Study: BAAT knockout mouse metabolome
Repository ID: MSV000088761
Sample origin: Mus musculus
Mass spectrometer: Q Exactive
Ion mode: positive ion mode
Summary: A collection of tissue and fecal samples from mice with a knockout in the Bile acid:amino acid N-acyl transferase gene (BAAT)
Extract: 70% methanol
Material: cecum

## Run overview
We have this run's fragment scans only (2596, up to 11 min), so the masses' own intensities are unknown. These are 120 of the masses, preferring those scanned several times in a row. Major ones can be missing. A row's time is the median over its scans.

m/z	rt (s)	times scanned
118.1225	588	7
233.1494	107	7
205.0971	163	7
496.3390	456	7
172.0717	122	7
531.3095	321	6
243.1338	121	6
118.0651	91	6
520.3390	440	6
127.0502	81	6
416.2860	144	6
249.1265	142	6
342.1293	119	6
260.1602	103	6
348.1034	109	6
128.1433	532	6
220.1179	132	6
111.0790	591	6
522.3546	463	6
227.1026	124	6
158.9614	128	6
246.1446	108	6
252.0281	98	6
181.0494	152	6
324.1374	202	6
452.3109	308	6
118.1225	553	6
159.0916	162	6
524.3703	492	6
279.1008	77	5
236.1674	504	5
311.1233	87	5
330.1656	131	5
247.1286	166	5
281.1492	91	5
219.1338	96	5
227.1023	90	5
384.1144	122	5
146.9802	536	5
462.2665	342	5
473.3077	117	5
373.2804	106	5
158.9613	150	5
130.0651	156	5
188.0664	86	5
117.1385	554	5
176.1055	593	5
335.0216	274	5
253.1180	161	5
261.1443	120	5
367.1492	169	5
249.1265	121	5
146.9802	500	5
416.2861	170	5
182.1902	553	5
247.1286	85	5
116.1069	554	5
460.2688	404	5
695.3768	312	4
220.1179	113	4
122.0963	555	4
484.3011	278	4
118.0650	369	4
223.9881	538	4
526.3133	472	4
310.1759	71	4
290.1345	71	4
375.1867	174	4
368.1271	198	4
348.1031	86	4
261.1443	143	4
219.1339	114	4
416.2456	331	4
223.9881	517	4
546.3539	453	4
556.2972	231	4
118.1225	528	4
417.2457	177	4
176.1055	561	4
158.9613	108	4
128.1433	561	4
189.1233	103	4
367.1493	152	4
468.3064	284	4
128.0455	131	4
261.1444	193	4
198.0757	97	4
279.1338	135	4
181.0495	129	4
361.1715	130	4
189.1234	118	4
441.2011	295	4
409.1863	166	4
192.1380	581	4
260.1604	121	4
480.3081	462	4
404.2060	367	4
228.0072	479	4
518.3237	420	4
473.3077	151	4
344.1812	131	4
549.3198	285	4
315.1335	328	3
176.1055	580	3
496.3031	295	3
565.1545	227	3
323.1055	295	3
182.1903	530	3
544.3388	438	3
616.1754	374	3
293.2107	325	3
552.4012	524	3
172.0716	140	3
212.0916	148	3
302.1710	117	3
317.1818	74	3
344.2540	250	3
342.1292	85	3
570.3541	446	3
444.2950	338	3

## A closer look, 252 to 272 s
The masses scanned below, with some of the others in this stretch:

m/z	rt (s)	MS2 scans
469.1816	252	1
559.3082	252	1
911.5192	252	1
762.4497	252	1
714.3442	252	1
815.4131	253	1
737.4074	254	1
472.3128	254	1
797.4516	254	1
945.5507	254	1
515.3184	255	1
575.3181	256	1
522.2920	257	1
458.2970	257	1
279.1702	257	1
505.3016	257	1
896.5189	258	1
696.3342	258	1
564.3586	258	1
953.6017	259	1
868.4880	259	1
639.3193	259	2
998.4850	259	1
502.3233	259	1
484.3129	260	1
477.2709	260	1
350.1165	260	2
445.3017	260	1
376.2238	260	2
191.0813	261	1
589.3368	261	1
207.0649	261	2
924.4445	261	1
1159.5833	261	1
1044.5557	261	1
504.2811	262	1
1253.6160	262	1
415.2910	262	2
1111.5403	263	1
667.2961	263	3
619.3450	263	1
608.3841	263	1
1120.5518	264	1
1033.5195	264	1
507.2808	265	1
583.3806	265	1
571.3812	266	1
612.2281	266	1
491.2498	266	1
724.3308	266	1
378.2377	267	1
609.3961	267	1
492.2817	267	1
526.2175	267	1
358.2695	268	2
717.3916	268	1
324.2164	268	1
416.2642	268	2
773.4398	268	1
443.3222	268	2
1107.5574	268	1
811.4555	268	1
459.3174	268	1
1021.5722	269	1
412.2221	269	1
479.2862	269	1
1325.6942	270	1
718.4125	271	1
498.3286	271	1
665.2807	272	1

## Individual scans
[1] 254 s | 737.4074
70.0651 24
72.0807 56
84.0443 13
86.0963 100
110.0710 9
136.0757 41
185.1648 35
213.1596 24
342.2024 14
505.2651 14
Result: C35H57N6O11+; most likely C35H56N6O11 as [M+H]+. No structure assigned. Confidence 0.81.
Assigned peaks: m/z 70.0651 C4H8N+ | m/z 72.0807 C4H10N+ | m/z 84.0443 C4H6NO+ | m/z 86.0963 C5H12N+ | m/z 110.0710 C5H8N3+ | m/z 136.0757 C8H10NO+ | m/z 185.1648 C10H21N2O+ | m/z 213.1596 C11H21N2O2+ | m/z 342.2024 C16H28N3O5+

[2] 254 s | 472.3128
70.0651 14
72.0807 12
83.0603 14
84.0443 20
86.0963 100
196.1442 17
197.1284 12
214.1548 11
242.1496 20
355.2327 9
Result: C22H42N5O6+; most likely C22H41N5O6 as [M+H]+. No structure assigned. Confidence 0.99.
Assigned peaks: m/z 70.0651 C4H8N+ | m/z 72.0807 C4H10N+ | m/z 83.0603 C4H7N2+ | m/z 84.0443 C4H6NO+ | m/z 86.0963 C5H12N+ | m/z 196.1442 C10H18N3O+ | m/z 197.1284 C10H17N2O2+ | m/z 214.1548 C10H20N3O2+ | m/z 242.1496 C11H20N3O3+ | m/z 355.2327 C17H31N4O4+

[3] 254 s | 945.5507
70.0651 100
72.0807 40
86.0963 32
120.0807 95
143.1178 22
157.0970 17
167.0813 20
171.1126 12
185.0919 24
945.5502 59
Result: Tentative composition C44H73N12O11+. Confidence 0.88. Likely class: Polypeptides.
Assigned peaks: m/z 70.0651 C4H8N+ | m/z 72.0807 C4H10N+ | m/z 86.0963 C5H12N+ | m/z 120.0807 C8H10N+ | m/z 143.1178 C7H15N2O+ | m/z 157.0970 C7H13N2O2+ | m/z 167.0813 C8H11N2O2+ | m/z 171.1126 C8H15N2O2+ | m/z 185.0919 C8H13N2O3+ | m/z 945.5502 C44H73N12O11+ precursor

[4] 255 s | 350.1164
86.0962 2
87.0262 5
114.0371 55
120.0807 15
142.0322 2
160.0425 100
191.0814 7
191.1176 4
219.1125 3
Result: C16H20N3O4S+; most likely C16H19N3O4S as [M+H]+. No structure assigned. Confidence 0.97.
Assigned peaks: m/z 87.0262 C4H7S+ | m/z 114.0371 C5H8NS+ | m/z 120.0807 C8H10N+ | m/z 160.0425 C6H10NO2S+ | m/z 191.0814 C10H11N2O2+

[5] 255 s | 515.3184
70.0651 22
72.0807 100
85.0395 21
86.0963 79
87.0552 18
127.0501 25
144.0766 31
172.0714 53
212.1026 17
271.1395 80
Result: C23H43N6O7+; most likely C23H42N6O7 as [M+H]+. No structure assigned. Confidence 0.88.
Assigned peaks: m/z 70.0651 C4H8N+ | m/z 72.0807 C4H10N+ | m/z 85.0395 C3H5N2O+ | m/z 86.0963 C5H12N+ | m/z 87.0552 C3H7N2O+ | m/z 127.0501 C5H7N2O2+ | m/z 144.0766 C5H10N3O2+ | m/z 172.0714 C6H10N3O3+ | m/z 212.1026 C9H14N3O3+ | m/z 271.1395 C11H19N4O4+

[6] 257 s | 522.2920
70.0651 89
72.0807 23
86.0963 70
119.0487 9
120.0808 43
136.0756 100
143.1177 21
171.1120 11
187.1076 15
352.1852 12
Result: Tentative composition C25H40N5O7+. Another ion of the same compound would help confirm this. Confidence 0.59.
Assigned peaks: m/z 70.0651 C4H8N+ | m/z 72.0807 C4H10N+ | m/z 86.0963 C5H12N+ | m/z 119.0487 C8H7O+ | m/z 120.0808 C8H10N+ | m/z 136.0756 C8H10NO+ | m/z 143.1177 C7H15N2O+ | m/z 171.1120 C8H15N2O2+ | m/z 187.1076 C8H15N2O3+ | m/z 352.1852 C17H26N3O5+

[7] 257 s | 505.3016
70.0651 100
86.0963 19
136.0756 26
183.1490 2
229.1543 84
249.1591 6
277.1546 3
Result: Tentatively CCC(C)C(NC(=O)C1CCCN1C(=O)C(NC(=O)C(N)Cc1ccc(O)cc1)C(C)CC)C(=O)O or a related isomer (C26H40N4O6, [M+H]+). Confidence 0.53.
Assigned peaks: m/z 70.0651 C4H8N+ | m/z 86.0963 C5H12N+ | m/z 136.0756 C8H10NO+ | m/z 229.1543 C11H21N2O3+ | m/z 249.1591 C14H21N2O2+

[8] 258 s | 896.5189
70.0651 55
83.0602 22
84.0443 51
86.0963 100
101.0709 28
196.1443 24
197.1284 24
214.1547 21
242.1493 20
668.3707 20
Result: Small ions: 101.0709 C4H9N2O+, 86.0963 C5H12N+, 84.0443 C4H6NO+, 83.0602 C4H7N2+, 70.0651 C4H8N+.

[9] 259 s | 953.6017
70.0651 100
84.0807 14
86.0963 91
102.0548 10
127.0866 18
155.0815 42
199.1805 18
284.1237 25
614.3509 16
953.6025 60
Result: C45H81N10O12+; most likely C45H80N10O12 as [M+H]+. No structure assigned. Confidence 0.88.
Assigned peaks: m/z 70.0651 C4H8N+ | m/z 84.0807 C5H10N+ | m/z 86.0963 C5H12N+ | m/z 102.0548 C4H8NO2+ | m/z 127.0866 C6H11N2O+ | m/z 155.0815 C7H11N2O2+ | m/z 199.1805 C11H23N2O+ | m/z 284.1237 C12H18N3O5+ | m/z 953.6025 C45H81N10O12+ precursor

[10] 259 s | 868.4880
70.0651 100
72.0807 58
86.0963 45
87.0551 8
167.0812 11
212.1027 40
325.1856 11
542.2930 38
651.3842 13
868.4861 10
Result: Small ions: 167.0812 C8H11N2O2+, 87.0551 C3H7N2O+, 86.0963 C5H12N+, 72.0807 C4H10N+, 70.0651 C4H8N+.

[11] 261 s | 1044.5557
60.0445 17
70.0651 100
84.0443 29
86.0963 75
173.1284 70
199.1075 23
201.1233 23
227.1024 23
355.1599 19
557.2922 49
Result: Small ions: 173.1284 C8H17N2O2+, 86.0963 C5H12N+, 84.0443 C4H6NO+, 70.0651 C4H8N+, 60.0445 C2H6NO+.

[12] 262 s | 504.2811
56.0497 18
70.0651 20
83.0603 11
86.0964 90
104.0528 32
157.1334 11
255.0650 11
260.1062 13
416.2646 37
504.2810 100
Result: C25H38N5O6+; most likely C25H37N5O6 as [M+H]+. No structure assigned. A better scan would help confirm this. Confidence 0.86.
Structure candidates for C25H37N5O6 [M+H]+, most likely first: CCC(C)C(NC(=O)CN)C(=O)NC(Cc1ccccc1)C(=O)N1CCCC1C(=O)NC(C)C(=O)O (in silico): 0.15 | other: 0.85
Assigned peaks: m/z 56.0497 C3H6N+ | m/z 70.0651 C4H8N+ | m/z 83.0603 C4H7N2+ | m/z 86.0964 C5H12N+ | m/z 157.1334 C8H17N2O+ | m/z 255.0650 C15H11O4+ | m/z 260.1062 C18H14NO+ | m/z 416.2646 C22H34N5O3+ | m/z 504.2810 C25H38N5O6+ precursor

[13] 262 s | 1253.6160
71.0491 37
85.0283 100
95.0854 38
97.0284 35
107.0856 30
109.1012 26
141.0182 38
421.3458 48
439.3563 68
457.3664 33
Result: Tentatively CC1OC(OC2C(OC3CCC4(C)C(CCC5(C)C4CC=C4C6CC(C)(CO)CCC6(C(=O)OC6OC(COC7OC(CO)C(O)C(O)C7O)C(O)C(O)C6OC6OC(CO)C(O)C(O)C6O)CCC45C)C3(C)CO)OCC(O)C2O)C(O)C(O)C1O or a related isomer (C59H96O28, [M+H]+). Confidence 0.52. Likely class: Prenol lipids.
Assigned peaks: m/z 71.0491 C4H7O+ | m/z 85.0283 C4H5O2+ | m/z 95.0854 C7H11+ | m/z 97.0284 C5H5O2+ | m/z 107.0856 C8H11+ | m/z 109.1012 C8H13+ | m/z 141.0182 C6H5O4+ | m/z 421.3458 C30H45O+ | m/z 439.3563 C30H47O2+ | m/z 457.3664 C30H49O3+

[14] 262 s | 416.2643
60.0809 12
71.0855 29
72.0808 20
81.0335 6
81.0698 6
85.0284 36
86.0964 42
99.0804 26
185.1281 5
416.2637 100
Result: Tentatively the lipid CAR 14:2;O3 (C21H37NO7, [M+H]+). Confidence 0.57.
Assigned peaks: m/z 60.0809 C3H10N+ | m/z 71.0855 C5H11+ | m/z 72.0808 C4H10N+ | m/z 81.0335 C5H5O+ | m/z 81.0698 C6H9+ | m/z 85.0284 C4H5O2+ | m/z 86.0964 C5H12N+ | m/z 99.0804 C6H11O+ | m/z 416.2637 C21H38NO7+ precursor

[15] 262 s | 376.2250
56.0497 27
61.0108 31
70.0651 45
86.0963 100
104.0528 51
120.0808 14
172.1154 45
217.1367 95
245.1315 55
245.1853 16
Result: C17H34N3O4S+; most likely C17H33N3O4S as [M+H]+. No structure assigned. A better scan would help confirm this. Confidence 0.74.
Assigned peaks: m/z 56.0497 C3H6N+ | m/z 61.0108 C2H5S+ | m/z 70.0651 C4H8N+ | m/z 86.0963 C5H12N+ | m/z 104.0528 C4H10NS+ | m/z 120.0808 C8H10N+ | m/z 172.1154 C9H18NS+ | m/z 217.1367 C10H21N2OS+ | m/z 245.1315 C11H21N2O2S+ | m/z 245.1853 C12H25N2O3+

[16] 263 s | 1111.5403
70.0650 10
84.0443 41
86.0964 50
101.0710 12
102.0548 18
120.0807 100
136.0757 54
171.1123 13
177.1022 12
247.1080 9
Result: Small ions: 171.1123 C8H15N2O2+, 136.0757 C8H10NO+, 120.0807 C8H10N+, 102.0548 C4H8NO2+, 101.0710 C4H9N2O+, 86.0964 C5H12N+, 84.0443 C4H6NO+, 70.0650 C4H8N+.

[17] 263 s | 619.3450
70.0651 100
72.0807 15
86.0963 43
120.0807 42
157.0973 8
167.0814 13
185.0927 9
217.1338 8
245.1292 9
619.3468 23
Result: C30H47N6O8+; most likely C30H46N6O8 as [M+H]+. No structure assigned. Confidence 0.74.
Structure candidates for C30H46N6O8 [M+H]+, most likely first: CC(C)CC(NC(=O)C(CO)NC(=O)C1CCCN1C(=O)C(N)Cc1ccccc1)C(=O)NC(C(=O)NCC(=O)O)C(C)C (in silico): 0.10 | CCC(C)C(NC(=O)C(CO)NC(=O)C1CCCN1C(=O)C(N)Cc1ccccc1)C(=O)NC(C(=O)NCC(=O)O)C(C)C (in silico): 0.03 | other: 0.87
Assigned peaks: m/z 70.0651 C4H8N+ | m/z 72.0807 C4H10N+ | m/z 86.0963 C5H12N+ | m/z 120.0807 C8H10N+ | m/z 157.0973 C7H13N2O2+ | m/z 167.0814 C8H11N2O2+ | m/z 185.0927 C8H13N2O3+ | m/z 217.1338 C13H17N2O+ | m/z 245.1292 C14H17N2O2+ | m/z 619.3468 C30H47N6O8+ precursor

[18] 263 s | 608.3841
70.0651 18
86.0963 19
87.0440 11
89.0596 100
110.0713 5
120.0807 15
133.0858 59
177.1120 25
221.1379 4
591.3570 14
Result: Likely HO-PEG13-OH, OCCOCCOCCOCCOCCOCCOCCOCCOCCOCCOCCOCCOCCO (C26H54O14, [M+NH4]+). Confidence 0.84. Likely class: Organooxygen compounds.
Structure candidates for C26H54O14 [M+NH4]+, most likely first: HO-PEG13-OH, OCCOCCOCCOCCOCCOCCOCCOCCOCCOCCOCCOCCOCCO: 0.84 | other: 0.16
Assigned peaks: m/z 87.0440 C4H7O2+ | m/z 89.0596 C4H9O2+ (*CCOCCO) | m/z 133.0858 C6H13O3+ (*CCOCCOCCO) | m/z 177.1120 C8H17O4+ (*CCOCCOCCOCCO) | m/z 221.1379 C10H21O5+ (*CCOCCOCCOCCOCCO) | m/z 591.3570 C26H55O14+

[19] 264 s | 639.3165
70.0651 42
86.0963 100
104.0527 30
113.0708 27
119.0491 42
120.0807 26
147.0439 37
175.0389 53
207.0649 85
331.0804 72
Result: C29H47N6O8S+; most likely C29H46N6O8S as [M+H]+. No structure assigned. Confidence 0.72.
Assigned peaks: m/z 70.0651 C4H8N+ | m/z 86.0963 C5H12N+ | m/z 104.0527 C4H10NS+ | m/z 113.0708 C5H9N2O+ | m/z 119.0491 C8H7O+ | m/z 120.0807 C8H10N+

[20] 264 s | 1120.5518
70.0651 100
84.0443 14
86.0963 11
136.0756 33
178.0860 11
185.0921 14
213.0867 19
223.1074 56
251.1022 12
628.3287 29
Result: Small ions: 136.0756 C8H10NO+, 86.0963 C5H12N+, 84.0443 C4H6NO+, 70.0651 C4H8N+.

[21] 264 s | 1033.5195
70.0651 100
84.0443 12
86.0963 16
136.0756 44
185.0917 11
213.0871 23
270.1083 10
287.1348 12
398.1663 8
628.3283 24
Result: C47H73N10O16+; most likely C47H72N10O16 as [M+H]+. No structure assigned. Confidence 0.89.
Assigned peaks: m/z 70.0651 C4H8N+ | m/z 84.0443 C4H6NO+ | m/z 86.0963 C5H12N+ | m/z 136.0756 C8H10NO+ | m/z 185.0917 C8H13N2O3+ | m/z 213.0871 C9H13N2O4+ | m/z 270.1083 C11H16N3O5+ | m/z 287.1348 C11H19N4O5+

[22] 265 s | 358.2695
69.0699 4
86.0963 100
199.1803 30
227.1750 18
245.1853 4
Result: C18H36N3O4+; most likely C18H35N3O4 as [M+H]+. No structure assigned. Confidence 0.99.
Structure candidates for C18H35N3O4 [M+H]+, most likely first: Leu-leu-leu, CC(C)CC(N)C(=O)NC(CC(C)C)C(=O)NC(CC(C)C)C(=O)O: 0.15 | Ile-Ile-Ile, CCC(C)C(N)C(=O)NC(C(=O)NC(C(=O)O)C(C)CC)C(C)CC: 0.04 | other: 0.81
Assigned peaks: m/z 86.0963 C5H12N+ | m/z 199.1803 C11H23N2O+ | m/z 227.1750 C12H23N2O2+ | m/z 245.1853 C12H25N2O3+

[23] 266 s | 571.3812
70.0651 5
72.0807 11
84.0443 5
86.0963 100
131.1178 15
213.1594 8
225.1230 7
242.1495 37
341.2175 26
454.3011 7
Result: Tentatively CCC(C)C(N)C(=O)NC(C(=O)NCC(=O)NC(C)C(=O)NC(C(=O)NC(C(=O)O)C(C)C)C(C)C)C(C)CC or a related isomer (C27H50N6O7, [M+H]+). Confidence 0.51.
Assigned peaks: m/z 70.0651 C4H8N+ | m/z 72.0807 C4H10N+ | m/z 84.0443 C4H6NO+ | m/z 86.0963 C5H12N+ | m/z 131.1178 C6H15N2O+ | m/z 213.1594 C11H21N2O2+ | m/z 225.1230 C11H17N2O3+ | m/z 242.1495 C11H20N3O3+ | m/z 341.2175 C16H29N4O4+ | m/z 454.3011 C22H40N5O5+

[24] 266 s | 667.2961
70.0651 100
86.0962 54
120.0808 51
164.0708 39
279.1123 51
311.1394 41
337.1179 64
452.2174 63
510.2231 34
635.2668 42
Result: Tentative composition C34H43N4O10+. Confidence 0.69.
Assigned peaks: m/z 70.0651 C4H8N+ | m/z 86.0962 C5H12N+ | m/z 120.0808 C8H10N+ | m/z 164.0708 C9H10NO2+ | m/z 279.1123 C17H15N2O2+ | m/z 311.1394 C18H19N2O3+ | m/z 337.1179 C19H17N2O4+ | m/z 452.2174 C25H30N3O5+ | m/z 510.2231 C27H32N3O7+

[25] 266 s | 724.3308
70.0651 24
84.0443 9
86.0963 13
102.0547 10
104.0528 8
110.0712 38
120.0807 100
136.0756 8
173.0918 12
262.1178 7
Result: Small ions: 173.0918 C7H13N2O3+, 136.0756 C8H10NO+, 120.0807 C8H10N+, 110.0712 C5H8N3+, 102.0547 C4H8NO2+, 86.0963 C5H12N+, 84.0443 C4H6NO+, 70.0651 C4H8N+.

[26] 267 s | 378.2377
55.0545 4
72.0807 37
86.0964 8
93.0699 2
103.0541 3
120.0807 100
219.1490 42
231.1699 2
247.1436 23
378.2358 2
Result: Tentatively Phe-Leu-Val, CC(C)CC(NC(=O)C(N)Cc1ccccc1)C(=O)NC(C(=O)O)C(C)C or a related isomer (C20H31N3O4, [M+H]+). Confidence 0.53. Likely class: Polypeptides.
Assigned peaks: m/z 72.0807 C4H10N+ | m/z 86.0964 C5H12N+ | m/z 120.0807 C8H10N+ | m/z 219.1490 C13H19N2O+ | m/z 247.1436 C14H19N2O2+ | m/z 378.2358 C20H32N3O4+ precursor

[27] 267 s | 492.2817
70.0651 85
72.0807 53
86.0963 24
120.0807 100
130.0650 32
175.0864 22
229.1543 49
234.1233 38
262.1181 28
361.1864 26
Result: C24H38N5O6+; most likely C24H37N5O6 as [M+H]+. No structure assigned. Confidence 0.90. Likely class: Polypeptides. A better scan would help confirm this.
Structure candidates for C24H37N5O6 [M+H]+, most likely first: CC(C)CC(NC(=O)C(NC(=O)C(Cc1ccccc1)NC(=O)C(N)CC(N)=O)C(C)C)C(=O)O (in silico): 0.11 | CCC(C)C(NC(=O)C(NC(=O)C(Cc1ccccc1)NC(=O)C(N)CC(N)=O)C(C)C)C(=O)O (in silico): 0.04 | other: 0.85
Assigned peaks: m/z 70.0651 C4H8N+ | m/z 72.0807 C4H10N+ | m/z 86.0963 C5H12N+ | m/z 120.0807 C8H10N+ | m/z 130.0650 C9H8N+ | m/z 175.0864 C10H11N2O+ | m/z 229.1543 C11H21N2O3+ | m/z 234.1233 C12H16N3O2+ | m/z 262.1181 C13H16N3O3+ | m/z 361.1864 C18H25N4O4+

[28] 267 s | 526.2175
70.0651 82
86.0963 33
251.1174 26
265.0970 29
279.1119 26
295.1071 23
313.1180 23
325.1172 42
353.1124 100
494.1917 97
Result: Tentative composition C27H32N3O8+. Confidence 0.53.
Assigned peaks: m/z 70.0651 C4H8N+ | m/z 86.0963 C5H12N+ | m/z 251.1174 C16H15N2O+ | m/z 265.0970 C16H13N2O2+ | m/z 279.1119 C17H15N2O2+ | m/z 295.1071 C17H15N2O3+ | m/z 313.1180 C17H17N2O4+ | m/z 325.1172 C18H17N2O4+ | m/z 353.1124 C19H17N2O5+ | m/z 494.1917 C26H28N3O7+

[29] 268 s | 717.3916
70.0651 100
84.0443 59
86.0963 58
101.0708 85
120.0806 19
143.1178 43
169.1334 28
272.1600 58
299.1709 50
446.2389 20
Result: C34H53N8O9+; most likely C34H52N8O9 as [M+H]+. No structure assigned. Confidence 0.73.
Assigned peaks: m/z 70.0651 C4H8N+ | m/z 84.0443 C4H6NO+ | m/z 86.0963 C5H12N+ | m/z 101.0708 C4H9N2O+ | m/z 120.0806 C8H10N+ | m/z 143.1178 C7H15N2O+ | m/z 169.1334 C9H17N2O+ | m/z 272.1600 C12H22N3O4+ | m/z 299.1709 C13H23N4O4+

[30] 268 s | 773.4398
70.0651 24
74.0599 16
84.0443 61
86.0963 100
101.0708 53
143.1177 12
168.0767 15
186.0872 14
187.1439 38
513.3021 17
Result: Small ions: 168.0767 C7H10N3O2+, 143.1177 C7H15N2O+, 101.0708 C4H9N2O+, 86.0963 C5H12N+, 84.0443 C4H6NO+, 74.0599 C3H8NO+, 70.0651 C4H8N+.

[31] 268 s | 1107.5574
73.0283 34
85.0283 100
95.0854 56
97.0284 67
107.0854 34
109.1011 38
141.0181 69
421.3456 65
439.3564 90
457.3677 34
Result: Small ions: 141.0181 C6H5O4+, 109.1011 C8H13+, 107.0854 C8H11+, 97.0284 C5H5O2+, 95.0854 C7H11+, 85.0283 C4H5O2+, 73.0283 C3H5O2+.

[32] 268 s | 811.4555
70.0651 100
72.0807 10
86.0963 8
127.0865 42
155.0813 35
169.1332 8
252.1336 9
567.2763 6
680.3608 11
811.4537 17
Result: Tentative composition C37H63N8O12+. Confidence 0.65.
Assigned peaks: m/z 70.0651 C4H8N+ | m/z 72.0807 C4H10N+ | m/z 86.0963 C5H12N+ | m/z 127.0865 C6H11N2O+ | m/z 155.0813 C7H11N2O2+ | m/z 169.1332 C9H17N2O+ | m/z 252.1336 C12H18N3O3+ | m/z 567.2763 C25H39N6O9+ | m/z 680.3608 C31H50N7O10+ | m/z 811.4537 C37H63N8O12+ precursor

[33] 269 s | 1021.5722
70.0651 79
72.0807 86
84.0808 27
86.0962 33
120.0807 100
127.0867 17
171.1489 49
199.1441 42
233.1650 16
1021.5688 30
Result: Small ions: 171.1489 C9H19N2O+, 127.0867 C6H11N2O+, 120.0807 C8H10N+, 86.0962 C5H12N+, 84.0808 C5H10N+, 72.0807 C4H10N+, 70.0651 C4H8N+.

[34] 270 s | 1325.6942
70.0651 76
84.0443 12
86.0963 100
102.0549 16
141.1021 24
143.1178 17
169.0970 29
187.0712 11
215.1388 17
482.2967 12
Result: Small ions: 169.0970 C8H13N2O2+, 143.1178 C7H15N2O+, 141.1021 C7H13N2O+, 102.0549 C4H8NO2+, 86.0963 C5H12N+, 84.0443 C4H6NO+, 70.0651 C4H8N+.

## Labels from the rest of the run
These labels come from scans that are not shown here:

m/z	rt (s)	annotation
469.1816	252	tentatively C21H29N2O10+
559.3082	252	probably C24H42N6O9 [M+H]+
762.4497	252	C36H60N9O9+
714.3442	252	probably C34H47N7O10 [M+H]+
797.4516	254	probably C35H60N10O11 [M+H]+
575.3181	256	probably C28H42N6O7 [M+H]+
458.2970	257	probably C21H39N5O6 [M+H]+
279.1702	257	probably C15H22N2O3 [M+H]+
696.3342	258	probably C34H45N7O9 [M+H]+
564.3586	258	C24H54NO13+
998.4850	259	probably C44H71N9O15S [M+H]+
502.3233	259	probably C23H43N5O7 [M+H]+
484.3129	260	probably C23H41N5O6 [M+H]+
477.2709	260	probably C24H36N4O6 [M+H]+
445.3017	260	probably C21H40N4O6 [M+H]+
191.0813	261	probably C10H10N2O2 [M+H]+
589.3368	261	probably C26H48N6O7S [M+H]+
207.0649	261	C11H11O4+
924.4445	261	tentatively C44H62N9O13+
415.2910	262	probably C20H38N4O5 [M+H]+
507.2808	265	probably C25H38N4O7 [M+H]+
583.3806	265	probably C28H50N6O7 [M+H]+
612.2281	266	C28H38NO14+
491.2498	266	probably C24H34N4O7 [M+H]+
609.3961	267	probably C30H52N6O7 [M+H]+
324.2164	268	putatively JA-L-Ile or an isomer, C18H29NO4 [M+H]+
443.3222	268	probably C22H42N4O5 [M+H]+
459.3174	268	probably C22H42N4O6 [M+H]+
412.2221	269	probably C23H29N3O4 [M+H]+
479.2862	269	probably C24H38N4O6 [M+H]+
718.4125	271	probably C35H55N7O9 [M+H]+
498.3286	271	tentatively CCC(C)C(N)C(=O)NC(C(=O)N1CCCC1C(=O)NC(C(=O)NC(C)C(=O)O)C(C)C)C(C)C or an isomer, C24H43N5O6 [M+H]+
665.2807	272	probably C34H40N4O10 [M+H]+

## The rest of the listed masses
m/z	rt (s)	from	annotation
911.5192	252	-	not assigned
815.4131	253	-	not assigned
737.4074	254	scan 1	probably C35H56N6O11 [M+H]+
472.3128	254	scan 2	probably C22H41N5O6 [M+H]+
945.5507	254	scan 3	tentatively C44H73N12O11+
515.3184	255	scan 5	probably C23H42N6O7 [M+H]+
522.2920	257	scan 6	tentatively C25H40N5O7+
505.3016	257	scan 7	tentatively CCC(C)C(NC(=O)C1CCCN1C(=O)C(NC(=O)C(N)Cc1ccc(O)cc1)C(C)CC)C(=O)O or an isomer, C26H40N4O6 [M+H]+
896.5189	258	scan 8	not assigned
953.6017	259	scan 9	probably C45H80N10O12 [M+H]+
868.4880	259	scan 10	not assigned
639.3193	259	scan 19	probably C29H46N6O8S [M+H]+
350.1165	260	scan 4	probably C16H19N3O4S [M+H]+
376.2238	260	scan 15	probably C17H33N3O4S [M+H]+
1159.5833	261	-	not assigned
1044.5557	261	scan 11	not assigned
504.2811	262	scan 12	probably C25H37N5O6 [M+H]+
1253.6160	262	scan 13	tentatively CC1OC(OC2C(OC3CCC4(C)C(CCC5(C)C4CC=C4C6CC(C)(CO)CCC6(C(=O)OC6OC(COC7OC(CO)C(O)C(O)C7O)C(O)C(O)C6OC6OC(CO)C(O)C(O)C6O)CCC45C)C3(C)CO)OCC(O)C2O)C(O)C(O)C1O or an isomer, C59H96O28 [M+H]+
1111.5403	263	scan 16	not assigned
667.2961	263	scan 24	tentatively C34H43N4O10+
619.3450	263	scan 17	probably C30H46N6O8 [M+H]+
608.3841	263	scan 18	likely HO-PEG13-OH, C26H54O14 [M+NH4]+, usually a lab contaminant
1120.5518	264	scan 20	not assigned
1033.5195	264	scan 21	probably C47H72N10O16 [M+H]+
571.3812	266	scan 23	tentatively CCC(C)C(N)C(=O)NC(C(=O)NCC(=O)NC(C)C(=O)NC(C(=O)NC(C(=O)O)C(C)C)C(C)C)C(C)CC or an isomer, C27H50N6O7 [M+H]+
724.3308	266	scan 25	not assigned
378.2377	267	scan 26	tentatively Phe-Leu-Val or an isomer, C20H31N3O4 [M+H]+
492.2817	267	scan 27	probably C24H37N5O6 [M+H]+
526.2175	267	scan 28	tentatively C27H32N3O8+
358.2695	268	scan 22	probably C18H35N3O4 [M+H]+
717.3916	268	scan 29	probably C34H52N8O9 [M+H]+
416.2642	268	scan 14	tentatively CAR 14:2;O3, C21H37NO7 [M+H]+
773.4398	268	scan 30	not assigned
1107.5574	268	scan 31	not assigned
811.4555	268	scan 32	tentatively C37H63N8O12+
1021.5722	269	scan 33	not assigned
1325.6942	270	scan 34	not assigned